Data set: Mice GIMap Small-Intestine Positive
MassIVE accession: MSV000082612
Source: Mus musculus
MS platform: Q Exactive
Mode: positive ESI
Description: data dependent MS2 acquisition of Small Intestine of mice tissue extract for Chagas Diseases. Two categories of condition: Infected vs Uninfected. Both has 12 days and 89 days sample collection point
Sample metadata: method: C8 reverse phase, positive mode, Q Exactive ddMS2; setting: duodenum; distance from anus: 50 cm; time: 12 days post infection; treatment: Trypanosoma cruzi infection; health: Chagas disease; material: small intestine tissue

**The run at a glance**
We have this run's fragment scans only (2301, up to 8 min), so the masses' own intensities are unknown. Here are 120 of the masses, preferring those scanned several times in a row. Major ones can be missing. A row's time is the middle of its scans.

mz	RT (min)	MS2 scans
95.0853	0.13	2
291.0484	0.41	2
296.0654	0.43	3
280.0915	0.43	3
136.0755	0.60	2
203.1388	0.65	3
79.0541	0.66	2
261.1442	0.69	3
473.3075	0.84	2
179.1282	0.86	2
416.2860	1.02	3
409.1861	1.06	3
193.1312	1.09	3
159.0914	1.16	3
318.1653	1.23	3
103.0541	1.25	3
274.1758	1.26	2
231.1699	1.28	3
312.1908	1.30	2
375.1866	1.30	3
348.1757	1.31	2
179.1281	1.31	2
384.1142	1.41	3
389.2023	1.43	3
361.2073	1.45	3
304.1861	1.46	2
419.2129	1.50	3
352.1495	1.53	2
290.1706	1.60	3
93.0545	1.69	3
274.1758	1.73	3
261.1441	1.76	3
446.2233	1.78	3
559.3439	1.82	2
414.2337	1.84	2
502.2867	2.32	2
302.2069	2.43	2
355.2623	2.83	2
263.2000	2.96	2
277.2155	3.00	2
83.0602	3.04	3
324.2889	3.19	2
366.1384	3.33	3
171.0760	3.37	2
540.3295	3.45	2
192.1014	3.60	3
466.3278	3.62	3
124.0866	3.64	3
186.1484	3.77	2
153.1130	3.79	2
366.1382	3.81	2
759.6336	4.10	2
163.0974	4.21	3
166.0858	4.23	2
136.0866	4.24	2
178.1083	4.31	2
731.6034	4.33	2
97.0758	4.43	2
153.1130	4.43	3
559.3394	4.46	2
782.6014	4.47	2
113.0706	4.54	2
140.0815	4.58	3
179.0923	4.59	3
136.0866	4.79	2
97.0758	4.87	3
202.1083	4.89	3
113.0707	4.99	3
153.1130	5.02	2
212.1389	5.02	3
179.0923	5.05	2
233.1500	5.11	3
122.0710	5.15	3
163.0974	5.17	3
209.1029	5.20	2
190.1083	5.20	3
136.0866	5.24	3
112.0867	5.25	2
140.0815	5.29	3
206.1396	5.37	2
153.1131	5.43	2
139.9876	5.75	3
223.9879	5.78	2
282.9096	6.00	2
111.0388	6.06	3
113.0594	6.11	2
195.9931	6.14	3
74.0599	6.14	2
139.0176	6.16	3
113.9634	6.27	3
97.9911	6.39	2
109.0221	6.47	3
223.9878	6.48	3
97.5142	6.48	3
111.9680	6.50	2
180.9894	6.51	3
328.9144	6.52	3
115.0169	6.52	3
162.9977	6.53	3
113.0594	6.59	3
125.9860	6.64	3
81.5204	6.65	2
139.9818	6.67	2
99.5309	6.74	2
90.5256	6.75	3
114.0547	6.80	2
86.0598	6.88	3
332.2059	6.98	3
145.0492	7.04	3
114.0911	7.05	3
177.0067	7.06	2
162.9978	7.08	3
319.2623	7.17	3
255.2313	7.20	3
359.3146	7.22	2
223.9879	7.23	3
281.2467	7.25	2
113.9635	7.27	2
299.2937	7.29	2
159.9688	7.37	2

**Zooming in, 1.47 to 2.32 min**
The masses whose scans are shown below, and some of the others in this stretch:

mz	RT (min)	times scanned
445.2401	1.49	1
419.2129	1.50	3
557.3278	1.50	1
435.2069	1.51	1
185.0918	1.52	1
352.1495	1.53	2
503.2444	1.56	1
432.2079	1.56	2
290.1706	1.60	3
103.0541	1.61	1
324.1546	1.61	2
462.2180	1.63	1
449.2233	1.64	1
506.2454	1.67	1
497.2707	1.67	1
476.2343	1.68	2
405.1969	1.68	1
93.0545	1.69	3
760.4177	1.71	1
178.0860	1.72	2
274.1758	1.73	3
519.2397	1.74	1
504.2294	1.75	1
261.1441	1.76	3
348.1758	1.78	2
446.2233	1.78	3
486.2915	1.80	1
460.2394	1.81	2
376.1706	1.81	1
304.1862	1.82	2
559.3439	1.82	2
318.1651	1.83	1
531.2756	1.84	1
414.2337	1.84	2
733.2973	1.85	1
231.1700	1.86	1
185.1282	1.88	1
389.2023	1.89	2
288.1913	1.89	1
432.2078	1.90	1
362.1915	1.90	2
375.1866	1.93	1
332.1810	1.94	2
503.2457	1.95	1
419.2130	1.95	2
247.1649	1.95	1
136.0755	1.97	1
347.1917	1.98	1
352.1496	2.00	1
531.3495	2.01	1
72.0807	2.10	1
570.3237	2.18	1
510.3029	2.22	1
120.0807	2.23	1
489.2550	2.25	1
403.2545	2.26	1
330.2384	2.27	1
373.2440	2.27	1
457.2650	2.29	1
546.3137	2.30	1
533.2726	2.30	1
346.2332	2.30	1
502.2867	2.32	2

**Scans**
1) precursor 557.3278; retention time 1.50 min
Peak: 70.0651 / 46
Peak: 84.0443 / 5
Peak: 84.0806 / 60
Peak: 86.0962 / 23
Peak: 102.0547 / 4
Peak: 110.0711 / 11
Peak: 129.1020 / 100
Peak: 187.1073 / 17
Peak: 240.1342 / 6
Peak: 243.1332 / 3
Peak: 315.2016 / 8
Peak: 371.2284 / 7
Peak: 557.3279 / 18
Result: Likely formula C25H44N6O8 ([M+H]+, ion C25H45N6O8+).
Annotated peaks:
70.0651 C4H8N+
84.0443 C4H6NO+
84.0806 C5H10N+
86.0962 C5H12N+
110.0711 C5H8N3+
129.1020 C6H13N2O+
187.1073 C8H15N2O3+
240.1342 C11H18N3O3+
315.2016 C14H27N4O4+
371.2284 C17H31N4O5+
557.3279 C25H45N6O8+ (precursor)

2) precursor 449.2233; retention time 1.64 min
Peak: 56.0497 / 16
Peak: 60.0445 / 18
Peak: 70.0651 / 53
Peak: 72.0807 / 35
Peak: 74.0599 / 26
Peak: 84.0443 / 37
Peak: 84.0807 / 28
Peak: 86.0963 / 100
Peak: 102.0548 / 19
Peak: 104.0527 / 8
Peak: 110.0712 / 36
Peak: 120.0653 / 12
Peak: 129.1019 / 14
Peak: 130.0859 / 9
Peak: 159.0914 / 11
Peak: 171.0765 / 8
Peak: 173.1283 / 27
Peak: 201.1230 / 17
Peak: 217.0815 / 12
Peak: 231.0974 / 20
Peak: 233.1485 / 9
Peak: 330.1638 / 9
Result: Likely formula C18H32N4O9 ([M+H]+, ion C18H33N4O9+).
Annotated peaks:
56.0497 C3H6N+
60.0445 C2H6NO+
70.0651 C4H8N+
72.0807 C4H10N+
74.0599 C3H8NO+
84.0443 C4H6NO+
84.0807 C5H10N+
86.0963 C5H12N+
102.0548 C4H8NO2+
110.0712 C5H8N3+
120.0653 C4H10NO3+
129.1019 C6H13N2O+
130.0859 C6H12NO2+
159.0914 C10H11N2+
171.0765 C7H11N2O3+
173.1283 C8H17N2O2+
201.1230 C9H17N2O3+
217.0815 C8H13N2O5+
231.0974 C9H15N2O5+
233.1485 C10H21N2O4+

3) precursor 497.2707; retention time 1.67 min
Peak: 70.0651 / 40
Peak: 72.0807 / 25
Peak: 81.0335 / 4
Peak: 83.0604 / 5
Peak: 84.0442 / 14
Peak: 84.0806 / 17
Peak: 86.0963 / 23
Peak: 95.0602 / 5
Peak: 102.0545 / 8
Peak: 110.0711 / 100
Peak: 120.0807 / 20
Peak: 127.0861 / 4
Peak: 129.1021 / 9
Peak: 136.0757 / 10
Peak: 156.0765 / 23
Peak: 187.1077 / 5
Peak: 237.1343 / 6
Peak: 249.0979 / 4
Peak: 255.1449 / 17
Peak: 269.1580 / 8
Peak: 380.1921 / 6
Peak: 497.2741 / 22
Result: Ion formula C22H37N6O7+; adduct and structure open. This ion alone may not settle the call.
Annotated peaks:
70.0651 C4H8N+
72.0807 C4H10N+
81.0335 C5H5O+
83.0604 C4H7N2+
84.0442 C4H6NO+
84.0806 C5H10N+
86.0963 C5H12N+
95.0602 C5H7N2+
102.0545 C4H8NO2+
110.0711 C5H8N3+
120.0807 C8H10N+
127.0861 C6H11N2O+
129.1021 C6H13N2O+
136.0757 C8H10NO+
156.0765 C6H10N3O2+
187.1077 C8H15N2O3+
237.1343 C11H17N4O2+
249.0979 C11H13N4O3+
255.1449 C11H19N4O3+
380.1921 C17H26N5O5+
497.2741 C22H37N6O7+ (precursor)

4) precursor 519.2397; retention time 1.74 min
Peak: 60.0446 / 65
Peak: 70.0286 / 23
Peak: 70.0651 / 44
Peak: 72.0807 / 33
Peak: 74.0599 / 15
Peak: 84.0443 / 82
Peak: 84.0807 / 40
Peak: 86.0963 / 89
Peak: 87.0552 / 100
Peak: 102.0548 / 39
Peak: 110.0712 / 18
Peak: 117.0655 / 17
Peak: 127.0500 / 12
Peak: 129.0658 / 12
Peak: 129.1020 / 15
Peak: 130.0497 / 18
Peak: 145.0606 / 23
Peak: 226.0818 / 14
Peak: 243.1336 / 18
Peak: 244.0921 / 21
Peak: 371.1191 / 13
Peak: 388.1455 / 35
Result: Likely formula C20H34N6O10 ([M+H]+, ion C20H35N6O10+).
Annotated peaks:
60.0446 C2H6NO+
70.0286 C3H4NO+
70.0651 C4H8N+
72.0807 C4H10N+
74.0599 C3H8NO+
84.0443 C4H6NO+
84.0807 C5H10N+
86.0963 C5H12N+
87.0552 C3H7N2O+
102.0548 C4H8NO2+
110.0712 C5H8N3+
117.0655 C4H9N2O2+
127.0500 C5H7N2O2+
129.0658 C5H9N2O2+
129.1020 C6H13N2O+
130.0497 C5H8NO3+
145.0606 C5H9N2O3+
226.0818 C9H12N3O4+
243.1336 C11H19N2O4+
244.0921 C9H14N3O5+
371.1191 C14H19N4O8+
388.1455 C14H22N5O8+

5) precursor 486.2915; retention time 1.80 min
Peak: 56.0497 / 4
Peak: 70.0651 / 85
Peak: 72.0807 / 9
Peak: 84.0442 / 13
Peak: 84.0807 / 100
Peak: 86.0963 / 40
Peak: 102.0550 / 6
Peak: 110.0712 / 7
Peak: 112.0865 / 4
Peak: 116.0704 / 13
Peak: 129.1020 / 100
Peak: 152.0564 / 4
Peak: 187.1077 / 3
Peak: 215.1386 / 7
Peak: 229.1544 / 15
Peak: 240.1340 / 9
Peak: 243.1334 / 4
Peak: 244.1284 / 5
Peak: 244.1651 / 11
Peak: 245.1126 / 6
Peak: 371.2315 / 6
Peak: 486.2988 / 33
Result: Likely formula C22H39N5O7 ([M+H]+, ion C22H40N5O7+).
Annotated peaks:
70.0651 C4H8N+
72.0807 C4H10N+
84.0442 C4H6NO+
84.0807 C5H10N+
86.0963 C5H12N+
102.0550 C4H8NO2+
110.0712 C5H8N3+
116.0704 C5H10NO2+
129.1020 C6H13N2O+
152.0564 C5H6N5O+
215.1386 C10H19N2O3+
229.1544 C11H21N2O3+
240.1340 C11H18N3O3+
244.1284 C10H18N3O4+
244.1651 C11H22N3O3+
245.1126 C10H17N2O5+

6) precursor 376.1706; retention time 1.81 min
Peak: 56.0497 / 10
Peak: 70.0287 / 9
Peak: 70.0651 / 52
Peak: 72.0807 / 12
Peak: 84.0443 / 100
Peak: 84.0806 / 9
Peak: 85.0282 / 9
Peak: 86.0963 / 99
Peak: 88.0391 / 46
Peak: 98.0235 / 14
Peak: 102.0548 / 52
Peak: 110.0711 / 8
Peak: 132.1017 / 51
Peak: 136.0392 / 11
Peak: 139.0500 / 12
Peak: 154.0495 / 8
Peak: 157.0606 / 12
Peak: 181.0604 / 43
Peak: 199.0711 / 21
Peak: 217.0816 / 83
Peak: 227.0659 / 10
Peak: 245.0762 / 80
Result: Likely formula C15H25N3O8 ([M+H]+, ion C15H26N3O8+).
Annotated peaks:
56.0497 C3H6N+
70.0287 C3H4NO+
70.0651 C4H8N+
72.0807 C4H10N+
84.0443 C4H6NO+
84.0806 C5H10N+
85.0282 C4H5O2+
86.0963 C5H12N+
88.0391 C3H6NO2+
98.0235 C4H4NO2+
102.0548 C4H8NO2+
110.0711 C5H8N3+
132.1017 C6H14NO2+
136.0392 C7H6NO2+
139.0500 C6H7N2O2+
154.0495 C7H8NO3+
157.0606 C6H9N2O3+
181.0604 C8H9N2O3+
199.0711 C8H11N2O4+
217.0816 C8H13N2O5+
227.0659 C9H11N2O5+
245.0762 C9H13N2O6+
Chance of each structure for C15H25N3O8 [M+H]+:
Asp-Glu-Leu, CC(C)CC(NC(=O)C(CCC(=O)O)NC(=O)C(N)CC(=O)O)C(=O)O, p=0.10
Asp-Glu-Ile, CCC(C)C(NC(=O)C(CCC(=O)O)NC(=O)C(N)CC(=O)O)C(=O)O, p=0.07
Glu-Asp-Ile, CCC(C)C(NC(=O)C(CC(=O)O)NC(=O)C(N)CCC(=O)O)C(=O)O, p=0.04
none of these, p=0.79

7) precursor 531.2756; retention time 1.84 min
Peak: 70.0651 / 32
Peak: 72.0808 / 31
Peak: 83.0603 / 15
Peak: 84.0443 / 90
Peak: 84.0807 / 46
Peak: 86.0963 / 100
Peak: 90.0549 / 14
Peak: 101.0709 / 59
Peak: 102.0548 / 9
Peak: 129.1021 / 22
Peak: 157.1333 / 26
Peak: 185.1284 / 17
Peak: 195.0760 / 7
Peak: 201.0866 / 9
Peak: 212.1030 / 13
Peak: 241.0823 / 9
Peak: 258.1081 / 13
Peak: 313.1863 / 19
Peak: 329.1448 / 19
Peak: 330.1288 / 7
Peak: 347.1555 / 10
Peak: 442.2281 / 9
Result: Ion formula C22H39N6O9+; adduct and structure open. This ion alone may not settle the call.
Annotated peaks:
70.0651 C4H8N+
72.0808 C4H10N+
83.0603 C4H7N2+
84.0443 C4H6NO+
84.0807 C5H10N+
86.0963 C5H12N+
90.0549 C3H8NO2+
101.0709 C4H9N2O+
102.0548 C4H8NO2+
129.1021 C6H13N2O+
157.1333 C8H17N2O+
185.1284 C9H17N2O2+
195.0760 C9H11N2O3+
201.0866 C8H13N2O4+
212.1030 C9H14N3O3+
258.1081 C10H16N3O5+
329.1448 C13H21N4O6+
330.1288 C13H20N3O7+
347.1555 C13H23N4O7+
442.2281 C19H32N5O7+ loss of C3H7NO2

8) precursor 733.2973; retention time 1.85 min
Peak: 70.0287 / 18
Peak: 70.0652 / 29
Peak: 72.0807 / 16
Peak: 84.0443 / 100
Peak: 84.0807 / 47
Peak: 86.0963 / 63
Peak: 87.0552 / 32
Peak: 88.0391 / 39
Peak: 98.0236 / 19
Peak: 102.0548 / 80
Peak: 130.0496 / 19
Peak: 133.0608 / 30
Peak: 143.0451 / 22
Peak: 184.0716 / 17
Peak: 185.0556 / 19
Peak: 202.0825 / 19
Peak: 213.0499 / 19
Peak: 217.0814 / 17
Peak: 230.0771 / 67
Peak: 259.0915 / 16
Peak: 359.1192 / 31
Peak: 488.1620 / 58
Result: Likely formula C28H44N8O15 ([M+H]+, ion C28H45N8O15+).
Annotated peaks:
70.0287 C3H4NO+
70.0652 C4H8N+
72.0807 C4H10N+
84.0443 C4H6NO+
84.0807 C5H10N+
86.0963 C5H12N+
87.0552 C3H7N2O+
88.0391 C3H6NO2+
98.0236 C4H4NO2+
102.0548 C4H8NO2+
130.0496 C5H8NO3+
133.0608 C4H9N2O3+
143.0451 C5H7N2O3+
184.0716 C7H10N3O3+
185.0556 C7H9N2O4+
213.0499 C8H9N2O5+
217.0814 C8H13N2O5+
259.0915 C10H15N2O6+

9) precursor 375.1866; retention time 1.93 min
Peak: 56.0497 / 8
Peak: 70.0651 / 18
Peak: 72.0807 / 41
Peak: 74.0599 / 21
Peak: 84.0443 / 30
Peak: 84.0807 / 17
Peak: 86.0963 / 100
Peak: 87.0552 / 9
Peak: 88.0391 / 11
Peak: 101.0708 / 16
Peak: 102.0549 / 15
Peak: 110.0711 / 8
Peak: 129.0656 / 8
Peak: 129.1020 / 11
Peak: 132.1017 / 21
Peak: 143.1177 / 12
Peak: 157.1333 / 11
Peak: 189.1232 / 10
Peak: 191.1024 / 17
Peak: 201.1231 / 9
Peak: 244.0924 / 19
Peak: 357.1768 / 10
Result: Tentatively Asn-Glu-Ile, CCC(C)C(NC(=O)C(CCC(=O)O)NC(=O)C(N)CC(N)=O)C(=O)O or a related isomer (C15H26N4O7, [M+H]+).
Annotated peaks:
56.0497 C3H6N+
70.0651 C4H8N+
72.0807 C4H10N+
74.0599 C3H8NO+
84.0443 C4H6NO+
84.0807 C5H10N+
86.0963 C5H12N+
87.0552 C3H7N2O+
88.0391 C3H6NO2+
101.0708 C4H9N2O+
102.0549 C4H8NO2+
110.0711 C5H8N3+
129.0656 C5H9N2O2+
129.1020 C6H13N2O+
132.1017 C6H14NO2+
143.1177 C7H15N2O+
157.1333 C8H17N2O+
189.1232 C8H17N2O3+
191.1024 C7H15N2O4+
201.1231 C9H17N2O3+
244.0924 C9H14N3O5+
357.1768 C15H25N4O6+ loss of H2O
Chance of each structure for C15H26N4O7 [M+H]+:
Asn-Glu-Ile, CCC(C)C(NC(=O)C(CCC(=O)O)NC(=O)C(N)CC(N)=O)C(=O)O, p=0.34
Asn-Glu-Leu, CC(C)CC(NC(=O)C(CCC(=O)O)NC(=O)C(N)CC(N)=O)C(=O)O, p=0.03
none of these, p=0.63

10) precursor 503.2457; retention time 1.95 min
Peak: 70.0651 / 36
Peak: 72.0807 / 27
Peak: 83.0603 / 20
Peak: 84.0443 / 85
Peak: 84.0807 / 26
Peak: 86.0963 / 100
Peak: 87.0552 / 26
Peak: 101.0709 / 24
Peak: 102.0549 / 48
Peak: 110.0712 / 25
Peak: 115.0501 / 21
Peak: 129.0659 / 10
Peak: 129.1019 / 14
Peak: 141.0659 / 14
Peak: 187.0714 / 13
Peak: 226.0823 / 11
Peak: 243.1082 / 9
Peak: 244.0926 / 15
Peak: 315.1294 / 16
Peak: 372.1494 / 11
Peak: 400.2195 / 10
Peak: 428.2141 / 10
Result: Best ion formula, uncertain: C20H35N6O9+. This ion alone may not settle the call.
Annotated peaks:
70.0651 C4H8N+
72.0807 C4H10N+
83.0603 C4H7N2+
84.0443 C4H6NO+
84.0807 C5H10N+
86.0963 C5H12N+
87.0552 C3H7N2O+
101.0709 C4H9N2O+
102.0549 C4H8NO2+
110.0712 C5H8N3+
115.0501 C4H7N2O2+
129.0659 C5H9N2O2+
129.1019 C6H13N2O+
141.0659 C6H9N2O2+
226.0823 C9H12N3O4+
243.1082 C9H15N4O4+
244.0926 C9H14N3O5+
315.1294 C12H19N4O6+
372.1494 C14H22N5O7+
428.2141 C18H30N5O7+ loss of C2H5NO2

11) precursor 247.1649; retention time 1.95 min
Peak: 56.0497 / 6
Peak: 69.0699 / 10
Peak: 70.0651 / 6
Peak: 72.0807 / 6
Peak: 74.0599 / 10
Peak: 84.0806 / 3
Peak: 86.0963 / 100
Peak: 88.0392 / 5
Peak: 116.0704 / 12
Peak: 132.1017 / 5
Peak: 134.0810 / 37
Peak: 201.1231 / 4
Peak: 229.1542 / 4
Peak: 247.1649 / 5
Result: Likely formula C11H22N2O4 ([M+H]+, ion C11H23N2O4+).
Annotated peaks:
56.0497 C3H6N+
69.0699 C5H9+
70.0651 C4H8N+
72.0807 C4H10N+
74.0599 C3H8NO+
86.0963 C5H12N+
88.0392 C3H6NO2+
116.0704 C5H10NO2+
132.1017 C6H14NO2+
134.0810 C5H12NO3+
247.1649 C11H23N2O4+ (precursor)

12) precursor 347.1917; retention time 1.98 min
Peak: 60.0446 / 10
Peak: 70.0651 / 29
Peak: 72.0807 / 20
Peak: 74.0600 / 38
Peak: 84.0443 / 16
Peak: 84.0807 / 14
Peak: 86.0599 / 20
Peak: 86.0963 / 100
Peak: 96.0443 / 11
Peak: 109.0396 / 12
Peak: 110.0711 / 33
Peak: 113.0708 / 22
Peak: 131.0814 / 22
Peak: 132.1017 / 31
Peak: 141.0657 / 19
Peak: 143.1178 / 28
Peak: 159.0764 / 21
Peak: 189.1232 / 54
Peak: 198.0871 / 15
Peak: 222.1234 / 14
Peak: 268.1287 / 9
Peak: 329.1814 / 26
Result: Likely formula C14H26N4O6 ([M+H]+, ion C14H27N4O6+).
Annotated peaks:
60.0446 C2H6NO+
70.0651 C4H8N+
72.0807 C4H10N+
74.0600 C3H8NO+
84.0443 C4H6NO+
84.0807 C5H10N+
86.0599 C4H8NO+
86.0963 C5H12N+
96.0443 C5H6NO+
109.0396 C5H5N2O+
110.0711 C5H8N3+
113.0708 C5H9N2O+
131.0814 C5H11N2O2+
132.1017 C6H14NO2+
141.0657 C6H9N2O2+
143.1178 C7H15N2O+
159.0764 C6H11N2O3+
189.1232 C8H17N2O3+
198.0871 C8H12N3O3+
222.1234 C11H16N3O2+
268.1287 C12H18N3O4+
329.1814 C14H25N4O5+ loss of H2O
Chance of each structure for C14H26N4O6 [M+H]+:
CCC(C)C(NC(=O)CNC(=O)C(NC(=O)CN)C(C)O)C(=O)O (in silico), p=0.11
none of these, p=0.89

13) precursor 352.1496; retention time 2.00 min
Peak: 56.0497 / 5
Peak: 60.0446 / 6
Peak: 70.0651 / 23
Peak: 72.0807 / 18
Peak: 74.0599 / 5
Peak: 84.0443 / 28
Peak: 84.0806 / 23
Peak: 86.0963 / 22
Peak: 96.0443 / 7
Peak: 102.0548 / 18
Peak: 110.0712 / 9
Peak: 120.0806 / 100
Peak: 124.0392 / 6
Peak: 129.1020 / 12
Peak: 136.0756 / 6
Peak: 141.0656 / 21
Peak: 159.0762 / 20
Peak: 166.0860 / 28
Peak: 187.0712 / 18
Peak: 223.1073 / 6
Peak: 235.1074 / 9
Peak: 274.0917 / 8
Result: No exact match. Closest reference: Glu-Val-Phe, CC(C)C(NC(=O)C(N)CCC(=O)O)C(=O)NC(Cc1ccccc1)C(=O)O ([M+H]+ 394.1973), shifted by -42.0470 (-C3H6). Ion C16H22N3O6+, neutral C16H21N3O6. The scaffold is a hypothesis.
Annotated peaks:
56.0497 C3H6N+
60.0446 C2H6NO+
70.0651 C4H8N+
72.0807 C4H10N+
74.0599 C3H8NO+
84.0443 C4H6NO+
84.0806 C5H10N+
86.0963 C5H12N+
96.0443 C5H6NO+
102.0548 C4H8NO2+
110.0712 C5H8N3+
120.0806 C8H10N+
124.0392 C6H6NO2+
129.1020 C6H13N2O+
136.0756 C8H10NO+
141.0656 C6H9N2O2+
159.0762 C6H11N2O3+
166.0860 C9H12NO2+
187.0712 C7H11N2O4+
223.1073 C11H15N2O3+

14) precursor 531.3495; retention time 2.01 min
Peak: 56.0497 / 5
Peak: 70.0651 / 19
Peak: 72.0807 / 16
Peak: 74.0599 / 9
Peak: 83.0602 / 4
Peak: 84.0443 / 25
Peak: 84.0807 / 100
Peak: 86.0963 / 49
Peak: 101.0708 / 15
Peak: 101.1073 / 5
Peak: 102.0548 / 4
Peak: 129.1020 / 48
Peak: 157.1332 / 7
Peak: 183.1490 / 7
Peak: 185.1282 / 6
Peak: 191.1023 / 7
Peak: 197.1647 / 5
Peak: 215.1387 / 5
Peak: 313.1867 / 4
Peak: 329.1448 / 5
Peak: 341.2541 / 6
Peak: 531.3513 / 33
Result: Likely formula C24H46N6O7 ([M+H]+, ion C24H47N6O7+).
Annotated peaks:
56.0497 C3H6N+
70.0651 C4H8N+
72.0807 C4H10N+
74.0599 C3H8NO+
84.0443 C4H6NO+
84.0807 C5H10N+
86.0963 C5H12N+
101.0708 C4H9N2O+
101.1073 C5H13N2+
129.1020 C6H13N2O+
157.1332 C8H17N2O+
183.1490 C10H19N2O+
185.1282 C9H17N2O2+
191.1023 C7H15N2O4+
197.1647 C11H21N2O+
215.1387 C10H19N2O3+
313.1867 C14H25N4O4+
329.1448 C13H21N4O6+
341.2541 C17H33N4O3+
531.3513 C24H47N6O7+ (precursor)

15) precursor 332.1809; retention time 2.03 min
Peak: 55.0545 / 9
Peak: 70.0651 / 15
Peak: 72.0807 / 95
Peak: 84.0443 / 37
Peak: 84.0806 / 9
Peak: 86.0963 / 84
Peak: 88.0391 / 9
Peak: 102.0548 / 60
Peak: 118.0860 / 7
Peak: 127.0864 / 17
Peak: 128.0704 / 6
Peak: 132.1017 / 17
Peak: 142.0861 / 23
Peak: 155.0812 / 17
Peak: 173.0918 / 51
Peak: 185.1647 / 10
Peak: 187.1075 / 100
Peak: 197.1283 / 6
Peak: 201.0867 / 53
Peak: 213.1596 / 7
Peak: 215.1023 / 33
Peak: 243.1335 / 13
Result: Likely formula C14H25N3O6 ([M+H]+, ion C14H26N3O6+).
Annotated peaks:
55.0545 C4H7+
70.0651 C4H8N+
72.0807 C4H10N+
84.0443 C4H6NO+
84.0806 C5H10N+
86.0963 C5H12N+
88.0391 C3H6NO2+
102.0548 C4H8NO2+
118.0860 C5H12NO2+
127.0864 C6H11N2O+
128.0704 C6H10NO2+
132.1017 C6H14NO2+
142.0861 C7H12NO2+
155.0812 C7H11N2O2+
173.0918 C7H13N2O3+
185.1647 C10H21N2O+
187.1075 C8H15N2O3+
197.1283 C10H17N2O2+
201.0867 C8H13N2O4+
213.1596 C11H21N2O2+
215.1023 C9H15N2O4+
243.1335 C11H19N2O4+ loss of C3H7NO2

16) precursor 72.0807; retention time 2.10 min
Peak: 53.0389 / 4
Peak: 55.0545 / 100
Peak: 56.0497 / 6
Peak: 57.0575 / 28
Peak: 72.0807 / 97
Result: Ion formula C4H10N+; adduct and structure open.
Annotated peaks:
55.0545 C4H7+ loss of NH3
56.0497 C3H6N+ loss of CH4
72.0807 C4H10N+ (precursor)

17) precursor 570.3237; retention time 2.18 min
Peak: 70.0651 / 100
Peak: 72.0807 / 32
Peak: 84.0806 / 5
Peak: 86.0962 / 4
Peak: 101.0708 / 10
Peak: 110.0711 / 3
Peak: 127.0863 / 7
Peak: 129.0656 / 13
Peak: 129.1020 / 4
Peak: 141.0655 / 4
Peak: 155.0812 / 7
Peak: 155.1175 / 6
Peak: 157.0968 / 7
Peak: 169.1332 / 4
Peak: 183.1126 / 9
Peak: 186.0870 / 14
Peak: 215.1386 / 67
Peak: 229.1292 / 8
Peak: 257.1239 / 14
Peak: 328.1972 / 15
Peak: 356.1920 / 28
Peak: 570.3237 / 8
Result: Likely formula C25H43N7O8 ([M+H]+, ion C25H44N7O8+).
Annotated peaks:
70.0651 C4H8N+
72.0807 C4H10N+
84.0806 C5H10N+
86.0962 C5H12N+
101.0708 C4H9N2O+
127.0863 C6H11N2O+
129.0656 C5H9N2O2+
129.1020 C6H13N2O+
155.0812 C7H11N2O2+
155.1175 C8H15N2O+
157.0968 C7H13N2O2+
183.1126 C9H15N2O2+
186.0870 C7H12N3O3+
215.1386 C10H19N2O3+
229.1292 C9H17N4O3+
257.1239 C10H17N4O4+
356.1920 C15H26N5O5+
570.3237 C25H44N7O8+ (precursor)
Chance of each structure for C25H43N7O8 [M+H]+:
CC(N)C(=O)NCC(=O)NCC(=O)NC(C)C(=O)NC(C(=O)N1CCCC1C(=O)NC(C(=O)O)C(C)C)C(C)C (in silico), p=0.07
CC(NC(=O)CN)C(=O)NCC(=O)NC(C)C(=O)NC(C(=O)N1CCCC1C(=O)NC(C(=O)O)C(C)C)C(C)C (in silico), p=0.03
none of these, p=0.90

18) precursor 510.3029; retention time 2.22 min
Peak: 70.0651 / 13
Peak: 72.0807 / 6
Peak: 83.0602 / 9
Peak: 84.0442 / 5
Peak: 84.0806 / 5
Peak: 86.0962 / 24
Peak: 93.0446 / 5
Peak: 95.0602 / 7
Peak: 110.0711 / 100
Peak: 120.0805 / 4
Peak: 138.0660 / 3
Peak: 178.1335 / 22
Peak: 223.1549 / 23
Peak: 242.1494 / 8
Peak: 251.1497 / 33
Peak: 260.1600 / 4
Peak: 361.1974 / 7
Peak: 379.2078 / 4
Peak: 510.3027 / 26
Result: Likely formula C23H39N7O6 ([M+H]+, ion C23H40N7O6+).
Annotated peaks:
70.0651 C4H8N+
72.0807 C4H10N+
83.0602 C4H7N2+
84.0442 C4H6NO+
84.0806 C5H10N+
86.0962 C5H12N+
93.0446 C5H5N2+
95.0602 C5H7N2+
110.0711 C5H8N3+
178.1335 C10H16N3+
223.1549 C11H19N4O+
242.1494 C11H20N3O3+
251.1497 C12H19N4O2+
361.1974 C17H25N6O3+
510.3027 C23H40N7O6+ (precursor)

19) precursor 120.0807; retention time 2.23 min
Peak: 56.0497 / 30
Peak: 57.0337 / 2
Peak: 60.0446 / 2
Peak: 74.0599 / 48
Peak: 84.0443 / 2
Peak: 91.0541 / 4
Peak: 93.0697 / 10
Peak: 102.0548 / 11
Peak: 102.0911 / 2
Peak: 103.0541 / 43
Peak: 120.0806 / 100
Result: Ion formula C8H10N+; adduct and structure open.
Annotated peaks:
56.0497 C3H6N+ loss of C5H4
91.0541 C7H7+ loss of CH3N
93.0697 C7H9+ loss of HCN
103.0541 C8H7+ loss of NH3
120.0806 C8H10N+ (precursor)

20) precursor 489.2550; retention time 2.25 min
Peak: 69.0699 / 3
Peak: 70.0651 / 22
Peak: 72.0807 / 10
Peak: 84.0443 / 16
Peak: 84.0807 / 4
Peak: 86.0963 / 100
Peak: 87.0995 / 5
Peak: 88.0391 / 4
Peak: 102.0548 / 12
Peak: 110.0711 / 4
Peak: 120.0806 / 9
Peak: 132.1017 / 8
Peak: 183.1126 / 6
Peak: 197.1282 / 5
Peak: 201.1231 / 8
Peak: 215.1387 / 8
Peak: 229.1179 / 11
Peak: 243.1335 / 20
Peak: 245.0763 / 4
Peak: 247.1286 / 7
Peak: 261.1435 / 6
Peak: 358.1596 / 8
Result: Likely formula C21H36N4O9 ([M+H]+, ion C21H37N4O9+).
Annotated peaks:
70.0651 C4H8N+
72.0807 C4H10N+
84.0443 C4H6NO+
84.0807 C5H10N+
86.0963 C5H12N+
102.0548 C4H8NO2+
120.0806 C8H10N+
132.1017 C6H14NO2+
183.1126 C9H15N2O2+
197.1282 C10H17N2O2+
201.1231 C9H17N2O3+
215.1387 C10H19N2O3+
229.1179 C10H17N2O4+
243.1335 C11H19N2O4+
247.1286 C10H19N2O5+
261.1435 C11H21N2O5+
358.1596 C15H24N3O7+

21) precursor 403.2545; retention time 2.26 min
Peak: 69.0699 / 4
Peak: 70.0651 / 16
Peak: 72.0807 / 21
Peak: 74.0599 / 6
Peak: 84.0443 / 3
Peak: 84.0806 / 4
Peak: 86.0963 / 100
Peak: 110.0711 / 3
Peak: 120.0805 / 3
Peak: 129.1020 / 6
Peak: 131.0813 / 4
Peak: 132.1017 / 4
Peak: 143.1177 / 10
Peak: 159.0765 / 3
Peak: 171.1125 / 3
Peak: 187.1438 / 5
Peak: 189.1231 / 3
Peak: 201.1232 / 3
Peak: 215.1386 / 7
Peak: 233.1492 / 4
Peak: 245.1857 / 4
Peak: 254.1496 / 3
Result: Likely formula C18H34N4O6 ([M+H]+, ion C18H35N4O6+).
Annotated peaks:
69.0699 C5H9+
70.0651 C4H8N+
72.0807 C4H10N+
74.0599 C3H8NO+
86.0963 C5H12N+
129.1020 C6H13N2O+
132.1017 C6H14NO2+
143.1177 C7H15N2O+
187.1438 C9H19N2O2+
215.1386 C10H19N2O3+
233.1492 C10H21N2O4+

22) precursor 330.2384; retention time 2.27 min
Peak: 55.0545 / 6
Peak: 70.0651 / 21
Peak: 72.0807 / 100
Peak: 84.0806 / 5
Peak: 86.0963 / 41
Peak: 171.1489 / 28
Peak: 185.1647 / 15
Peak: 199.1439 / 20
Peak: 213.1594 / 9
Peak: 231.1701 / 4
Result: Likely formula C16H31N3O4 ([M+H]+, ion C16H32N3O4+).
Annotated peaks:
55.0545 C4H7+
70.0651 C4H8N+
72.0807 C4H10N+
84.0806 C5H10N+
86.0963 C5H12N+
171.1489 C9H19N2O+
185.1647 C10H21N2O+
199.1439 C10H19N2O2+
213.1594 C11H21N2O2+
231.1701 C11H23N2O3+ loss of C5H9NO
Chance of each structure for C16H31N3O4 [M+H]+:
Val-Val-Ile, CCC(C)C(NC(=O)C(NC(=O)C(N)C(C)C)C(C)C)C(=O)O, p=0.11
none of these, p=0.89

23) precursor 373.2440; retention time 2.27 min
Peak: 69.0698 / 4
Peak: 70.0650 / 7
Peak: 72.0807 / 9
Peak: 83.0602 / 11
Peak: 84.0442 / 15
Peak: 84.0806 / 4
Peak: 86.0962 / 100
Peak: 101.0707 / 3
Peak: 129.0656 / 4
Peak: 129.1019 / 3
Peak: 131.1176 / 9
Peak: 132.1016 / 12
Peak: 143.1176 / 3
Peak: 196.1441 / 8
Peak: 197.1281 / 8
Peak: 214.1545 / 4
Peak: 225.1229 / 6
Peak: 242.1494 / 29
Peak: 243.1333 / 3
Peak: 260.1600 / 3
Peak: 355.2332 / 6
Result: Tentatively Gln-Leu-Ile, CCC(C)C(NC(=O)C(CC(C)C)NC(=O)C(N)CCC(N)=O)C(=O)O or a related isomer (C17H32N4O5, [M+H]+).
Annotated peaks:
69.0698 C5H9+
70.0650 C4H8N+
72.0807 C4H10N+
83.0602 C4H7N2+
84.0442 C4H6NO+
84.0806 C5H10N+
86.0962 C5H12N+
131.1176 C6H15N2O+
132.1016 C6H14NO2+
196.1441 C10H18N3O+
197.1281 C10H17N2O2+
214.1545 C10H20N3O2+
225.1229 C11H17N2O3+
242.1494 C11H20N3O3+
355.2332 C17H31N4O4+ loss of H2O

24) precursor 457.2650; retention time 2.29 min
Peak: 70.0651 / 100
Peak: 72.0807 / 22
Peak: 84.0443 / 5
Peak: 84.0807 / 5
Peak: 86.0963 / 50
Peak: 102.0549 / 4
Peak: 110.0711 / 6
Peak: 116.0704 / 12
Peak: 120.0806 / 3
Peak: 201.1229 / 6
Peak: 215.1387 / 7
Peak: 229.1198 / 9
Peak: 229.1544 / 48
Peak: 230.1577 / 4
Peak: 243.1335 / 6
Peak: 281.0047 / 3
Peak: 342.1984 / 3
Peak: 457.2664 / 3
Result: Likely formula C21H36N4O7 ([M+H]+, ion C21H37N4O7+).
Annotated peaks:
70.0651 C4H8N+
72.0807 C4H10N+
84.0443 C4H6NO+
84.0807 C5H10N+
86.0963 C5H12N+
110.0711 C5H8N3+
116.0704 C5H10NO2+
201.1229 C9H17N2O3+
215.1387 C10H19N2O3+
229.1544 C11H21N2O3+
243.1335 C11H19N2O4+
457.2664 C21H37N4O7+ (precursor)

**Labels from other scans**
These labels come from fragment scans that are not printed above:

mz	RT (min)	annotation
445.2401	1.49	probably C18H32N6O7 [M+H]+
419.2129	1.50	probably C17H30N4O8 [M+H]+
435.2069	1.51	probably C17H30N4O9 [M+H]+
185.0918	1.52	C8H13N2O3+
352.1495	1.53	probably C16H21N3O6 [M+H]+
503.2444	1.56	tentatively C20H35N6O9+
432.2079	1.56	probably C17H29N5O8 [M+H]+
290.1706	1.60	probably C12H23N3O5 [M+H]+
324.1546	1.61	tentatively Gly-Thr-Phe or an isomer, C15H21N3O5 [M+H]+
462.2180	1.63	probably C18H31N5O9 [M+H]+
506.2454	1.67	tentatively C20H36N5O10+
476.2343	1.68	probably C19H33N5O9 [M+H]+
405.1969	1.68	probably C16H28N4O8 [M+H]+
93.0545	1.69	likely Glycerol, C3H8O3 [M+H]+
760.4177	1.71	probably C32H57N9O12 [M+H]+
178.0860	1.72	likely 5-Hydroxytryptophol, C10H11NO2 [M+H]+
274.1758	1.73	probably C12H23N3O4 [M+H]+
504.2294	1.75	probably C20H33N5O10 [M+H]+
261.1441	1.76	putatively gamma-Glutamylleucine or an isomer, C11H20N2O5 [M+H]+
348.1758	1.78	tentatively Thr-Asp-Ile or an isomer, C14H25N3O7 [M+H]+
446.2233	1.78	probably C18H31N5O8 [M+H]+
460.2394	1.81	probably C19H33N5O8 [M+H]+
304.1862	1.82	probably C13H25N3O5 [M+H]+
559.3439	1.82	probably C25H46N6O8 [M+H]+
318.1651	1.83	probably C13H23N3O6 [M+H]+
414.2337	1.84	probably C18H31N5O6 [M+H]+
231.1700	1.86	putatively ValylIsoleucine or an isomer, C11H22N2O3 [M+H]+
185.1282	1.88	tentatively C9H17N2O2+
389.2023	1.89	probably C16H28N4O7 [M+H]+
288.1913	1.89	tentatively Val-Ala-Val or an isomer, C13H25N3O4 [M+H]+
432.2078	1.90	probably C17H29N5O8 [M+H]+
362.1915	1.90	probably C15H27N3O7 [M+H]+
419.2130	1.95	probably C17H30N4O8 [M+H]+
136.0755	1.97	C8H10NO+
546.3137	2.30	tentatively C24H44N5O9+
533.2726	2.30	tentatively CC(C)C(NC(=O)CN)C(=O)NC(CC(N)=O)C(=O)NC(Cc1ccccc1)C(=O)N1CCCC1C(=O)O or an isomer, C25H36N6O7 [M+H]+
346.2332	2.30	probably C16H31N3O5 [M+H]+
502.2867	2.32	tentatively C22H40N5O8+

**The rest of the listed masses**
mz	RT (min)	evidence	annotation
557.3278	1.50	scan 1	probably C25H44N6O8 [M+H]+
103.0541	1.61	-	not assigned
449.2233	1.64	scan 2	probably C18H32N4O9 [M+H]+
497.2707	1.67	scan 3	probably C22H37N6O7+
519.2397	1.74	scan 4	probably C20H34N6O10 [M+H]+
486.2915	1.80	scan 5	probably C22H39N5O7 [M+H]+
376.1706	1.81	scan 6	probably C15H25N3O8 [M+H]+
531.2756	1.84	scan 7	probably C22H39N6O9+
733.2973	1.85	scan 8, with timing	probably C28H44N8O15 [M+H]+, though it may just be [2M+K]+ of the molecule that gives 348.1758 (tentatively Thr-Asp-Ile or an isomer)
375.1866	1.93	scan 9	tentatively Asn-Glu-Ile or an isomer, C15H26N4O7 [M+H]+
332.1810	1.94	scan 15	probably C14H25N3O6 [M+H]+
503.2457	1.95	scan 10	tentatively C20H35N6O9+
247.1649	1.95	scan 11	probably C11H22N2O4 [M+H]+
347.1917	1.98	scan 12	probably C14H26N4O6 [M+H]+
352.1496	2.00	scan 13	probably C16H21N3O6 [M+H]+
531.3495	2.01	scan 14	probably C24H46N6O7 [M+H]+
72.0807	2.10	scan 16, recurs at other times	C4H10N+ (perhaps background, or a peak's tail)
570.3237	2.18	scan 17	probably C25H43N7O8 [M+H]+
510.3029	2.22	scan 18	probably C23H39N7O6 [M+H]+
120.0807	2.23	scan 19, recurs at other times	C8H10N+ (perhaps background, or a peak's tail)
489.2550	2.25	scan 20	probably C21H36N4O9 [M+H]+
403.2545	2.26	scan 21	probably C18H34N4O6 [M+H]+
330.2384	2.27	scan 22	probably C16H31N3O4 [M+H]+
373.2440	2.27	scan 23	tentatively Gln-Leu-Ile or an isomer, C17H32N4O5 [M+H]+
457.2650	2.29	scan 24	probably C21H36N4O7 [M+H]+